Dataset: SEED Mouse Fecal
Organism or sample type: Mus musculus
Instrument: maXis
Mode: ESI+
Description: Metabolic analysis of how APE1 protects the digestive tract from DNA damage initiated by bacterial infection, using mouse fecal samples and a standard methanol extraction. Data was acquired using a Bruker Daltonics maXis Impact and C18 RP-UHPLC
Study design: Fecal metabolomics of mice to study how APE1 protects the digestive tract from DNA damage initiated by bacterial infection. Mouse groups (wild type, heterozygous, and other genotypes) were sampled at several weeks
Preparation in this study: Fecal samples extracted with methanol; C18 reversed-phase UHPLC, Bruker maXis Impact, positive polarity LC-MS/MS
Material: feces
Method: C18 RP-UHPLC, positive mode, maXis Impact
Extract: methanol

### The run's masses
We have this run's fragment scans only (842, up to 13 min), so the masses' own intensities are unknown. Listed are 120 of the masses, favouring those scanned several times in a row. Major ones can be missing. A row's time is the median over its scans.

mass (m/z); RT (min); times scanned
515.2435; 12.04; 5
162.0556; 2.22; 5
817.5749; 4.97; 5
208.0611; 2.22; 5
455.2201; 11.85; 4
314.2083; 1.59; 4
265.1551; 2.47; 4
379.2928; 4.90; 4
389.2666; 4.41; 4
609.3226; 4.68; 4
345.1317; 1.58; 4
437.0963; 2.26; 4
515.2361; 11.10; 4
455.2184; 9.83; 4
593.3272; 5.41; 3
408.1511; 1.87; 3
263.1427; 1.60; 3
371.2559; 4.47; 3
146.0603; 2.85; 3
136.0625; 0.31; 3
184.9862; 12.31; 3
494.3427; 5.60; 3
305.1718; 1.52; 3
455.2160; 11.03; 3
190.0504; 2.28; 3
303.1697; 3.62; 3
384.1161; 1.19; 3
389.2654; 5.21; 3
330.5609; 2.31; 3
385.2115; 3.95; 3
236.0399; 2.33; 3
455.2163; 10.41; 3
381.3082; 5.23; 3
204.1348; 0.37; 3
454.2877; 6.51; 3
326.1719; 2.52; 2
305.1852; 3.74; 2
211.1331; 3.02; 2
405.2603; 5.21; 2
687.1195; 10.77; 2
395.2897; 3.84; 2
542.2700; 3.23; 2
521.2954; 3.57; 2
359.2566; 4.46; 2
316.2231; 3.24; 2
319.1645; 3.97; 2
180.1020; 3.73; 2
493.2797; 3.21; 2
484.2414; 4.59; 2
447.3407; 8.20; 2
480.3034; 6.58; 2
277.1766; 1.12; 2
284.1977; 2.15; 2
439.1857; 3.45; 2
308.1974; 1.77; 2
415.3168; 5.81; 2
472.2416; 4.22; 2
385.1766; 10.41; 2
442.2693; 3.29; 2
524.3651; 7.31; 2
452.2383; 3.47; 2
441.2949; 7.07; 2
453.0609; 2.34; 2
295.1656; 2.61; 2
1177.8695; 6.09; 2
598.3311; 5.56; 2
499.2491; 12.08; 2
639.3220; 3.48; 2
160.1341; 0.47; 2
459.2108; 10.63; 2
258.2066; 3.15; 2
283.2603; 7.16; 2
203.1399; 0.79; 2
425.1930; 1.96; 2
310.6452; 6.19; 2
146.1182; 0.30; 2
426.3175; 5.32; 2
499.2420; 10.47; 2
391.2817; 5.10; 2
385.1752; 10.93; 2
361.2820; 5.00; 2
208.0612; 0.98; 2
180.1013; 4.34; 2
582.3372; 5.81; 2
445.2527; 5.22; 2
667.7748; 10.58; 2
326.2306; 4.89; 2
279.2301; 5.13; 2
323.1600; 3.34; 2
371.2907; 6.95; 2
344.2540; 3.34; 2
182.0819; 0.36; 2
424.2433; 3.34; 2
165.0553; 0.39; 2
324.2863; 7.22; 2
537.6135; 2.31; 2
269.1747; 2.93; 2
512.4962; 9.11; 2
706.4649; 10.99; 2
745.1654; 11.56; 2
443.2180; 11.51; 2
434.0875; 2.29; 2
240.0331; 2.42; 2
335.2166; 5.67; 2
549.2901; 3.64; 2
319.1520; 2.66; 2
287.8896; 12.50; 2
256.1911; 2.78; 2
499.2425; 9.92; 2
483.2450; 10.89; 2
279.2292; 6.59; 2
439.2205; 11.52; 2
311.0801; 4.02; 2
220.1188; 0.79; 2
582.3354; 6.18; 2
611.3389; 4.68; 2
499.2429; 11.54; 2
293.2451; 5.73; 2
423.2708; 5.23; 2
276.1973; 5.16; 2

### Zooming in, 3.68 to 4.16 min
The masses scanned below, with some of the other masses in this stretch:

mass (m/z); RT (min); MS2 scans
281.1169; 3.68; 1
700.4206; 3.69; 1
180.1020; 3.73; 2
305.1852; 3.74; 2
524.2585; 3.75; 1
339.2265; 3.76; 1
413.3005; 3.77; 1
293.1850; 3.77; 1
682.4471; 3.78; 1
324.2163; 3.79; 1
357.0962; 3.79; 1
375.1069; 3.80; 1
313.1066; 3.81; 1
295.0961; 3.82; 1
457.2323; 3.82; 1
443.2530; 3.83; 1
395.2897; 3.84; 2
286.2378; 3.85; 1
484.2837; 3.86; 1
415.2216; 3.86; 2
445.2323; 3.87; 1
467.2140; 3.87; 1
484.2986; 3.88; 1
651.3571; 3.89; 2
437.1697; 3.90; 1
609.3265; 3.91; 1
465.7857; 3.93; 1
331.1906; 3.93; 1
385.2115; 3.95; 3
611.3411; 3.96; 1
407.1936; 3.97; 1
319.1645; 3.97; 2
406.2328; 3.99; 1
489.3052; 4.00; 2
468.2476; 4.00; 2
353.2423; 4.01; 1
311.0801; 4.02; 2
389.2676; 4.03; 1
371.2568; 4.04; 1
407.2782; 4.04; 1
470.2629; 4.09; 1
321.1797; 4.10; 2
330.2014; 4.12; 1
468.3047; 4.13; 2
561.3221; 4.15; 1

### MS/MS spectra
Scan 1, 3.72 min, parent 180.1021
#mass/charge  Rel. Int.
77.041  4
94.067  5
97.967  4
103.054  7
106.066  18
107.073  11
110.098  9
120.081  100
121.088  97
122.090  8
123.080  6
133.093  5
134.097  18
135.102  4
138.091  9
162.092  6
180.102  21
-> Likely formula C10H13NO2 ([M+H]+, ion C10H14NO2+). This scan alone may not settle the call. Estimated probability 0.74.
Assigned peaks: 180.102 C10H14NO2+ (precursor); 162.092 C10H12NO+; 138.091 C8H12NO+; 134.097 C9H12N+; 123.080 C8H11O+; 120.081 C8H10N+; 106.066 C7H8N+; 103.054 C8H7+

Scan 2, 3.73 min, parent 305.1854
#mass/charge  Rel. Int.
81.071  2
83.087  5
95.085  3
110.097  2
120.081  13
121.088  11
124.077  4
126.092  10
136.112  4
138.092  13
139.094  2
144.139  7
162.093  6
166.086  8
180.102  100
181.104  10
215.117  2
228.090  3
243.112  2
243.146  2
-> Best ion formula, uncertain: C17H25N2O3+. This scan alone may not settle the call. Estimated probability 0.78.
Assigned peaks: 180.102 C10H14NO2+; 166.086 C9H12NO2+; 162.093 C10H12NO+; 144.139 C8H18NO+; 138.092 C8H12NO+; 126.092 C7H12NO+; 120.081 C8H10N+; 83.087 C6H11+

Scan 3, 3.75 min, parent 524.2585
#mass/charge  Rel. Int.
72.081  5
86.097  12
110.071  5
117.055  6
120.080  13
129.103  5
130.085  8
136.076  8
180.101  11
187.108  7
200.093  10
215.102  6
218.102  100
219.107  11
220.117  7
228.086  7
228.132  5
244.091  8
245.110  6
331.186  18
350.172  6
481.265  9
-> Fragments with one fitting formula: 86.097 C5H12N+, 72.081 C4H10N+. No confident formula. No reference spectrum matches.

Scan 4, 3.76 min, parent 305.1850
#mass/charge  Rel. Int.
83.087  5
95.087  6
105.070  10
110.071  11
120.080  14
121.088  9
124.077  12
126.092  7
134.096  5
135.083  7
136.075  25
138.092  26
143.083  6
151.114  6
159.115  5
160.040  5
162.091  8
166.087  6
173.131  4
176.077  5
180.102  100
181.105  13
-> Best ion formula, uncertain: C17H25N2O3+. This scan alone may not settle the call. Estimated probability 0.78.
Assigned peaks: 180.102 C10H14NO2+; 173.131 C13H17+; 166.087 C9H12NO2+; 162.091 C10H12NO+; 160.040 C9H6NO2+; 159.115 C12H15+; 143.083 C6H11N2O2+; 138.092 C8H12NO+; 136.075 C8H10NO+; 134.096 C9H12N+; 126.092 C7H12NO+; 120.080 C8H10N+; 105.070 C8H9+; 95.087 C7H11+

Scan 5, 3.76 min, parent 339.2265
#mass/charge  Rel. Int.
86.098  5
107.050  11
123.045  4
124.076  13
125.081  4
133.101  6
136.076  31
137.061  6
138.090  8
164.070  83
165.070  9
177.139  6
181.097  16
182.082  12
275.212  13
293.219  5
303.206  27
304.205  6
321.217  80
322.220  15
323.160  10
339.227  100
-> Best ion formula, uncertain: C18H31N2O4+. Estimated probability 0.67.
Assigned peaks: 339.227 C18H31N2O4+ (precursor); 321.217 C18H29N2O3+; 303.206 C18H27N2O2+; 293.219 C17H29N2O2+; 275.212 C17H27N2O+; 182.082 C9H12NO3+; 181.097 C9H13N2O2+; 177.139 C11H17N2+; 165.070 C13H9+; 164.070 C9H10NO2+; 138.090 C8H12NO+; 136.076 C8H10NO+; 133.101 C10H13+; 124.076 C7H10NO+; 123.045 C7H7O2+; 107.050 C7H7O+; 86.098 C5H12N+

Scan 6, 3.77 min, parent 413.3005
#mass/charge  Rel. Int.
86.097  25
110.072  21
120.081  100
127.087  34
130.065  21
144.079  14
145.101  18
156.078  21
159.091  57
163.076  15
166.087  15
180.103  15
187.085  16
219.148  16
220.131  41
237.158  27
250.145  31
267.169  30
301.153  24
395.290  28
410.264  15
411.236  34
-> Neutral losses: H2O to 395.290. Fragments with one fitting formula: 86.097 C5H12N+. Possible markers: 86.097 (leucine or isoleucine immonium). Ranked ion formulas (unconfirmed): C22H41N2O5+, score 0.36. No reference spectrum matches.

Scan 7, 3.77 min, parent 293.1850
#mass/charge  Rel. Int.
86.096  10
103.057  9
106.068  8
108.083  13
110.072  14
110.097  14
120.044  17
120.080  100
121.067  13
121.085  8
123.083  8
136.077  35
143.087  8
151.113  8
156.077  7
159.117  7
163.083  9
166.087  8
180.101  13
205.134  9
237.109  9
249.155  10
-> Likely formula C16H24N2O3 ([M+H]+, ion C16H25N2O3+). Estimated probability 0.79.
Chance of each structure for C16H24N2O3 [M+H]+: COC(=O)C(CC(C)C)NC(=O)C(N)Cc1ccccc1 (0.16); COC(=O)C(Cc1ccccc1)NC(=O)C(N)CC(C)C (0.06); not listed (0.78)
Assigned peaks: 205.134 C12H17N2O+; 180.101 C10H14NO2+; 166.087 C9H12NO2+; 159.117 C12H15+; 151.113 C10H15O+; 136.077 C8H10NO+; 120.080 C8H10N+; 120.044 C7H6NO+; 110.097 C7H12N+; 86.096 C5H12N+

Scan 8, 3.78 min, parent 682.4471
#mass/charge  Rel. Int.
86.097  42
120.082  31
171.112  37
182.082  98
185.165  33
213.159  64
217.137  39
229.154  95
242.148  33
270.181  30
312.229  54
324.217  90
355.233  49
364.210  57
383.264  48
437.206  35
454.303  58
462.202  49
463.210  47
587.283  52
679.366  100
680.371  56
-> Likely formula C33H59N7O8 ([M+H]+, ion C33H60N7O8+). This scan alone may not settle the call. Estimated probability 0.84.
Assigned peaks: 454.303 C22H40N5O5+; 437.206 C20H29N4O7+; 270.181 C13H24N3O3+; 242.148 C11H20N3O3+; 229.154 C11H21N2O3+; 213.159 C11H21N2O2+; 185.165 C10H21N2O+; 182.082 C9H12NO3+; 171.112 C8H15N2O2+; 120.082 C8H10N+; 86.097 C5H12N+

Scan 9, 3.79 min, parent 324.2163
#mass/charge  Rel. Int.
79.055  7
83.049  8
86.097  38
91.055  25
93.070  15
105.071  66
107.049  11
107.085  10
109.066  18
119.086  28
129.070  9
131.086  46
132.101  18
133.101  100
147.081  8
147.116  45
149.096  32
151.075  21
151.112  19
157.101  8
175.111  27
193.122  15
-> [M+H]+ of C18H29NO4; probably JA-L-Ile, CCC=CCC1C(=O)CCC1CC(=O)NC(C(=O)O)C(C)CC or a near isomer. This scan alone may not settle the call. Estimated probability 0.75.
Chance of each structure for C18H29NO4 [M+H]+: JA-L-Ile, CCC=CCC1C(=O)CCC1CC(=O)NC(C(=O)O)C(C)CC (0.38); CCC=CCC1C(=O)CCC1CC(=O)NC(CC(C)C)C(=O)O (0.13); not listed (0.49)
Assigned peaks: 193.122 C12H17O2+; 175.111 C12H15O+; 157.101 C12H13+; 151.112 C10H15O+; 151.075 C9H11O2+; 149.096 C10H13O+; 147.116 C11H15+; 147.081 C10H11O+; 133.101 C10H13+; 132.101 C6H14NO2+; 131.086 C10H11+; 129.070 C10H9+; 119.086 C9H11+; 109.066 C7H9O+; 107.085 C8H11+; 107.049 C7H7O+; 105.071 C8H9+; 93.070 C7H9+; 91.055 C7H7+; 86.097 C5H12N+; 83.049 C5H7O+; 79.055 C6H7+

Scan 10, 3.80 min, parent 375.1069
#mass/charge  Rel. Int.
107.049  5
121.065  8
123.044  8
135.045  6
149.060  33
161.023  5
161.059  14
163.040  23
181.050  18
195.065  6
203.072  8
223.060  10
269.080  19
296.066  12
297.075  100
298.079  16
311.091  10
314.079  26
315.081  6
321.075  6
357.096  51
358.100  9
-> Likely formula C19H18O8 ([M+H]+, ion C19H19O8+). Estimated probability 0.89.
Assigned peaks: 357.096 C19H17O7+; 321.075 C19H13O5+; 311.091 C18H15O5+; 297.075 C17H13O5+; 269.080 C16H13O4+; 223.060 C11H11O5+; 203.072 C12H11O3+; 195.065 C10H11O4+; 181.050 C9H9O4+; 163.040 C9H7O3+; 161.059 C10H9O2+; 161.023 C9H5O3+; 149.060 C9H9O2+; 135.045 C8H7O2+; 123.044 C7H7O2+; 121.065 C8H9O+; 107.049 C7H7O+

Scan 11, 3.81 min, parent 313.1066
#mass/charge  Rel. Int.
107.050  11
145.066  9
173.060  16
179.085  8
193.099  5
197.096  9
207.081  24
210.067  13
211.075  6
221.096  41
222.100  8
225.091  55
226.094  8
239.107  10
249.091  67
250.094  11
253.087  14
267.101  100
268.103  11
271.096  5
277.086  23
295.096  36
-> Likely formula C18H16O5 ([M+H]+, ion C18H17O5+). Estimated probability 0.90.
Assigned peaks: 295.096 C18H15O4+; 277.086 C18H13O3+; 271.096 C16H15O4+; 267.101 C17H15O3+; 253.087 C16H13O3+; 249.091 C17H13O2+; 239.107 C16H15O2+; 225.091 C15H13O2+; 221.096 C16H13O+; 211.075 C14H11O2+; 207.081 C15H11O+; 197.096 C14H13O+; 193.099 C15H13+; 179.085 C14H11+; 173.060 C11H9O2+; 145.066 C10H9O+; 107.050 C7H7O+

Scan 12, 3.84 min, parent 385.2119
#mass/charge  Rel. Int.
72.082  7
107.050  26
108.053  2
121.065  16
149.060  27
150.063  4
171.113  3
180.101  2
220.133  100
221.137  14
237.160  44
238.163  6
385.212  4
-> Ion formula C22H29N2O4+; adduct and structure open. This scan alone may not settle the call. Estimated probability 0.96.
Assigned peaks: 385.212 C22H29N2O4+ (precursor); 237.160 C13H21N2O2+; 220.133 C13H18NO2+; 149.060 C9H9O2+; 121.065 C8H9O+; 107.050 C7H7O+; 72.082 C4H10N+

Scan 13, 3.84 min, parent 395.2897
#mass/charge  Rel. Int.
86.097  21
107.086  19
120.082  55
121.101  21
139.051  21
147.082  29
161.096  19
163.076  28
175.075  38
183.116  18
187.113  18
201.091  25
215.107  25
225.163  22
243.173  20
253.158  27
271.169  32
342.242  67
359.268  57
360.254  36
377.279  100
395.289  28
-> Likely formula C22H38N2O4 ([M+H]+, ion C22H39N2O4+). Estimated probability 0.83.
Chance of each structure for C22H38N2O4 [M+H]+: CCCCCC(O)C=CC1C(O)CC(=O)C1CC=CCC(=O)NCCCCN (in silico) (0.10); not listed (0.90)
Assigned peaks: 395.289 C22H39N2O4+ (precursor); 377.279 C22H37N2O3+; 360.254 C22H34NO3+; 359.268 C22H35N2O2+; 342.242 C22H32NO2+; 215.107 C14H15O2+; 201.091 C13H13O2+; 187.113 C13H15O+; 183.116 C14H15+; 175.075 C11H11O2+; 163.076 C10H11O2+; 161.096 C11H13O+; 147.082 C10H11O+; 139.051 C6H7N2O2+; 121.101 C9H13+; 120.082 C8H10N+; 107.086 C8H11+; 86.097 C5H12N+

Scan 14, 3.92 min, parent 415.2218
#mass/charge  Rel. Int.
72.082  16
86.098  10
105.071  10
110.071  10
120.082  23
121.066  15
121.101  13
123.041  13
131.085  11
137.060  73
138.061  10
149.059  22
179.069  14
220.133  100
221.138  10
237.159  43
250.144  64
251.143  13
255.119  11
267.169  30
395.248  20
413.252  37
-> Likely formula C23H30N2O5 ([M+H]+, ion C23H31N2O5+). Estimated probability 0.90. Likely class: Phenols. This scan alone may not settle the call.
Chance of each structure for C23H30N2O5 [M+H]+: COc1cc(CCC(=O)NCCCCNC(=O)CCc2ccc(O)cc2)ccc1O (in silico) (0.17); not listed (0.83)
Assigned peaks: 267.169 C14H23N2O3+; 255.119 C13H19O5+; 251.143 C18H19O+; 250.144 C14H20NO3+; 237.159 C13H21N2O2+; 220.133 C13H18NO2+; 179.069 C10H11O3+; 149.059 C9H9O2+; 137.060 C8H9O2+; 131.085 C10H11+; 123.041 C2H7N2O4+; 121.101 C9H13+; 121.066 C8H9O+; 120.082 C8H10N+; 105.071 C8H9+; 72.082 C4H10N+

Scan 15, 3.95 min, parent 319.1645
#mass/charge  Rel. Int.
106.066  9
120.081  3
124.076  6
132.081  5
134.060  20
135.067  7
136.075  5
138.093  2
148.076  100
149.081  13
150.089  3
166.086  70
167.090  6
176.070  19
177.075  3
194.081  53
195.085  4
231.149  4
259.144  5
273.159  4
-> Likely formula C17H22N2O4 ([M+H]+, ion C17H23N2O4+). Estimated probability 0.88.
Assigned peaks: 273.159 C16H21N2O2+; 259.144 C15H19N2O2+; 194.081 C10H12NO3+; 176.070 C10H10NO2+; 166.086 C9H12NO2+; 148.076 C9H10NO+; 136.075 C8H10NO+; 134.060 C8H8NO+; 132.081 C9H10N+; 124.076 C7H10NO+; 106.066 C7H8N+

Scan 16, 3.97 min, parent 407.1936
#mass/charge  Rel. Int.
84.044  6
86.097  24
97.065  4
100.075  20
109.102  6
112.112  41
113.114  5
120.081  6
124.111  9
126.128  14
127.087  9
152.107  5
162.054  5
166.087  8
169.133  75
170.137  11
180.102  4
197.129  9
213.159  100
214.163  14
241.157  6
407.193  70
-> Likely formula C22H28N2O4 ([M+Na]+, ion C22H28N2NaO4+). This ion alone may not settle the call. Estimated probability 0.85.
Assigned peaks: 407.193 C22H28N2NaO4+ (precursor); 169.133 C9H17N2O+; 166.087 C9H12NO2+; 152.107 C9H14NO+; 127.087 C6H11N2O+; 126.128 C8H16N+; 124.111 C8H14N+; 120.081 C8H10N+; 112.112 C7H14N+; 109.102 C8H13+; 100.075 C5H10NO+; 86.097 C5H12N+; 84.044 C4H6NO+

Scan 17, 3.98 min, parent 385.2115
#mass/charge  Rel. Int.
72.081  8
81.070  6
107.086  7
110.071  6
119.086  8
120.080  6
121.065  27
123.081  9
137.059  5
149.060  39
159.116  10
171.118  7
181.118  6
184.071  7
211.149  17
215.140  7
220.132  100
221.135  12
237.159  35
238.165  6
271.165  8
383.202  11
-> Appears at about the same time as scan 16, and together they fit one molecule, C22H28N2O4, as [M+Na]+ there and [M+H]+ here. That would make the ion C22H29N2O4+.
Assigned peaks: 271.165 C13H23N2O4+; 237.159 C13H21N2O2+; 220.132 C13H18NO2+; 215.140 C10H19N2O3+; 211.149 C16H19+; 181.118 C6H17N2O4+; 171.118 C13H15+; 159.116 C12H15+; 149.060 C9H9O2+; 137.059 C8H9O2+; 123.081 C8H11O+; 121.065 C8H9O+; 120.080 C8H10N+; 119.086 C9H11+; 107.086 C8H11+; 81.070 C6H9+; 72.081 C4H10N+

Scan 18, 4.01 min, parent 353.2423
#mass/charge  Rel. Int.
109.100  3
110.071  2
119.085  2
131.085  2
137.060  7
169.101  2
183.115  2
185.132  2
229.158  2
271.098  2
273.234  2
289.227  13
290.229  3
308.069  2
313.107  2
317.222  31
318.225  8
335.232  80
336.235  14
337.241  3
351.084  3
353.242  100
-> Likely formula C19H32N2O4 ([M+H]+, ion C19H33N2O4+). Estimated probability 0.93.
Assigned peaks: 353.242 C19H33N2O4+ (precursor); 335.232 C19H31N2O3+; 317.222 C19H29N2O2+; 289.227 C18H29N2O+; 137.060 C8H9O2+

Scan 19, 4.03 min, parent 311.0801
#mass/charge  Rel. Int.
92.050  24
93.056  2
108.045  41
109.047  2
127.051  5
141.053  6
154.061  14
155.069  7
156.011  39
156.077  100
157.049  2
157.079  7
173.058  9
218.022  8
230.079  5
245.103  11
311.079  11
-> Likely Sulfadimethoxine, COc1cc(NS(=O)(=O)c2ccc(N)cc2)nc(OC)n1 (C12H14N4O4S, [M+H]+). Estimated probability 0.79.
Chance of each structure for C12H14N4O4S [M+H]+: Sulfadimethoxine, COc1cc(NS(=O)(=O)c2ccc(N)cc2)nc(OC)n1 (0.79); sulphamoprine, COc1cc(OC)nc(NS(=O)(=O)c2ccc(N)cc2)n1 (0.09); Sulfadoxine, COc1ncnc(NS(=O)(=O)c2ccc(N)cc2)c1OC (0.05); not listed (0.07)
Assigned peaks: 311.079 C12H15N4O4S+ (precursor); 245.103 C12H13N4O2+; 218.022 C6H8N3O4S+; 156.077 C6H10N3O2+; 156.011 C6H6NO2S+; 154.061 C6H8N3O2+; 141.053 C7H9O3+; 127.051 C5H7N2O2+; 108.045 C6H6NO+; 92.050 C6H6N+

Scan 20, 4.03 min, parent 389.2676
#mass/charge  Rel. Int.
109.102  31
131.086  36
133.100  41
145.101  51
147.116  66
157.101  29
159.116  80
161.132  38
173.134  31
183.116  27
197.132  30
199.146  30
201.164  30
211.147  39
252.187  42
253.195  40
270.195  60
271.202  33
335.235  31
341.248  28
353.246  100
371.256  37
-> Ion formula C24H37O4+; adduct and structure open. This scan alone may not settle the call. Estimated probability 0.97.
Assigned peaks: 371.256 C24H35O3+; 353.246 C24H33O2+; 341.248 C23H33O2+; 335.235 C24H31O+; 271.202 C19H27O+; 253.195 C19H25+; 211.147 C16H19+; 201.164 C15H21+; 199.146 C15H19+; 197.132 C15H17+; 183.116 C14H15+; 161.132 C12H17+; 159.116 C12H15+; 157.101 C12H13+; 147.116 C11H15+; 145.101 C11H13+; 133.100 C10H13+; 131.086 C10H11+; 109.102 C8H13+

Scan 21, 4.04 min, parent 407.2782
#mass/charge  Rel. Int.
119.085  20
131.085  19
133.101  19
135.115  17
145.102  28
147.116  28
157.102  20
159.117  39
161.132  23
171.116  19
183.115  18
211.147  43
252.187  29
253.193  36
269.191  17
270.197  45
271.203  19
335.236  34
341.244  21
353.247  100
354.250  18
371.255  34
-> Ion formula C24H39O5+; adduct and structure open. This scan alone may not settle the call. Estimated probability 0.98.
Assigned peaks: 371.255 C24H35O3+; 353.247 C24H33O2+; 341.244 C23H33O2+; 335.236 C24H31O+; 211.147 C16H19+; 183.115 C14H15+; 171.116 C13H15+; 161.132 C12H17+; 159.117 C12H15+; 157.102 C12H13+; 147.116 C11H15+; 145.102 C11H13+; 135.115 C10H15+; 133.101 C10H13+; 131.085 C10H11+; 119.085 C9H11+

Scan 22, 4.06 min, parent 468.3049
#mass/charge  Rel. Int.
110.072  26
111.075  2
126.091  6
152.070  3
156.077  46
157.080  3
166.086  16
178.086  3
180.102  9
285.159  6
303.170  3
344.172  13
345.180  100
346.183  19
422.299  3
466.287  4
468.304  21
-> Best ion formula, uncertain: C24H42N3O6+. This scan alone may not settle the call. Some main peaks are unassigned, so the spectrum may be mixed.

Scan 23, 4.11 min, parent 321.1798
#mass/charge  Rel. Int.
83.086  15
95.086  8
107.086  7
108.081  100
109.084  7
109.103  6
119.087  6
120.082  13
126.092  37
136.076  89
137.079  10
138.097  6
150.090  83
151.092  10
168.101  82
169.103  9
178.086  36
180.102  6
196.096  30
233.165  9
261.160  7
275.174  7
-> Likely formula C17H24N2O4 ([M+H]+, ion C17H25N2O4+). Estimated probability 0.88.
Assigned peaks: 275.174 C16H23N2O2+; 261.160 C15H21N2O2+; 233.165 C14H21N2O+; 196.096 C10H14NO3+; 180.102 C10H14NO2+; 178.086 C10H12NO2+; 168.101 C9H14NO2+; 150.090 C9H12NO+; 136.076 C8H10NO+; 126.092 C7H12NO+; 108.081 C7H10N+; 107.086 C8H11+; 95.086 C7H11+; 83.086 C6H11+

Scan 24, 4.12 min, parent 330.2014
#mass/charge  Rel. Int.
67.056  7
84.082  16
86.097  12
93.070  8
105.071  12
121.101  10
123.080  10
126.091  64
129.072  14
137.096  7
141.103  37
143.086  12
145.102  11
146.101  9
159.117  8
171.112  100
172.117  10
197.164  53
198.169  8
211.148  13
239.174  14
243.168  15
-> Ion formula C15H28N3O5+; adduct and structure open. Estimated probability 0.92.
Assigned peaks: 243.168 C12H23N2O3+; 239.174 C13H23N2O2+; 197.164 C11H21N2O+; 171.112 C8H15N2O2+; 159.117 C12H15+; 145.102 C11H13+; 143.086 C11H11+; 141.103 C7H13N2O+; 137.096 C9H13O+; 126.091 C7H12NO+; 123.080 C8H11O+; 121.101 C9H13+; 105.071 C8H9+; 93.070 C7H9+; 86.097 C5H12N+; 84.082 C5H10N+

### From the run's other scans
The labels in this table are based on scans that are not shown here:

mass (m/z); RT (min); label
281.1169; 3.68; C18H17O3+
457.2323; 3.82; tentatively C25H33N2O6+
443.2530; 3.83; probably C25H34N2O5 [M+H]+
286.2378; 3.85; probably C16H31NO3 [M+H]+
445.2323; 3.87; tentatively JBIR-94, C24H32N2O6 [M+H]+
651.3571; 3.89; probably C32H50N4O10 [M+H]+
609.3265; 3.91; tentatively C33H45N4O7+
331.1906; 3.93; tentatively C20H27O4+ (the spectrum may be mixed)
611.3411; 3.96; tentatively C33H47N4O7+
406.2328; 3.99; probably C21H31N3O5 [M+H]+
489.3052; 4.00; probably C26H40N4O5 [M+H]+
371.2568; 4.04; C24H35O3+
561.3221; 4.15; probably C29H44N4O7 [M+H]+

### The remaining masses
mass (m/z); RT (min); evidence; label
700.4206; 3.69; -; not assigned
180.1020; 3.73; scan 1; probably C10H13NO2 [M+H]+
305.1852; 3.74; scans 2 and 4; tentatively C17H25N2O3+
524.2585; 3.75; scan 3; not assigned
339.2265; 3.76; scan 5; tentatively C18H31N2O4+
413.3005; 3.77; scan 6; not assigned
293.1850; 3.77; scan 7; probably C16H24N2O3 [M+H]+
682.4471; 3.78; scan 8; probably C33H59N7O8 [M+H]+
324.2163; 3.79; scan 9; likely JA-L-Ile or an isomer, C18H29NO4 [M+H]+
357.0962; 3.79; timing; probably [M+H-H2O]+ of the molecule that gives 375.1069 (C19H18O8)
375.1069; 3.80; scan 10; probably C19H18O8 [M+H]+
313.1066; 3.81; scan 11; probably C18H16O5 [M+H]+
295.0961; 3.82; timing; probably [M+H-H2O]+ of the molecule that gives 313.1066 (C18H16O5)
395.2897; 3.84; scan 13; probably C22H38N2O4 [M+H]+
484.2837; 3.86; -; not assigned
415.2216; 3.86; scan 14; probably C23H30N2O5 [M+H]+
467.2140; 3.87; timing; probably [M+Na]+ of the molecule that gives 445.2323 (tentatively JBIR-94)
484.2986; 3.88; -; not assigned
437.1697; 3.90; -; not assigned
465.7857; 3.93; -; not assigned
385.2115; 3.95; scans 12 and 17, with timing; probably [M+H]+ of the molecule that gives 407.1936 (C22H28N2O4)
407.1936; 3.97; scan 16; probably C22H28N2O4 [M+Na]+
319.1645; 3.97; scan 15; probably C17H22N2O4 [M+H]+
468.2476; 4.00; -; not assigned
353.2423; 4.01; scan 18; probably C19H32N2O4 [M+H]+
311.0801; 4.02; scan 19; likely Sulfadimethoxine, C12H14N4O4S [M+H]+, often an added standard
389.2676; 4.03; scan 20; probably C24H37O4+
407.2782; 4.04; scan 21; probably C24H39O5+
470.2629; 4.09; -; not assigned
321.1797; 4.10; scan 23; probably C17H24N2O4 [M+H]+
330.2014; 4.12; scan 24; C15H28N3O5+
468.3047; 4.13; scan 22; tentatively C24H42N3O6+ (the spectrum may be mixed)

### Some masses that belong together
- At 3.80 min, 2 masses probably come from one molecule, C19H18O8: 375.1069 [M+H]+ and 357.0962 [M+H-H2O]+.
- At 3.81 min, 2 masses probably come from one molecule, C18H16O5: 313.1066 [M+H]+ and 295.0961 [M+H-H2O]+.
- At 3.87 min, 2 masses probably come from one molecule, tentatively JBIR-94 (C24H32N2O6): 445.2323 [M+H]+ and 467.2140 [M+Na]+.
- At 3.97 min, 2 masses probably come from one molecule, C22H28N2O4: 407.1936 [M+Na]+ and 385.2115 [M+H]+.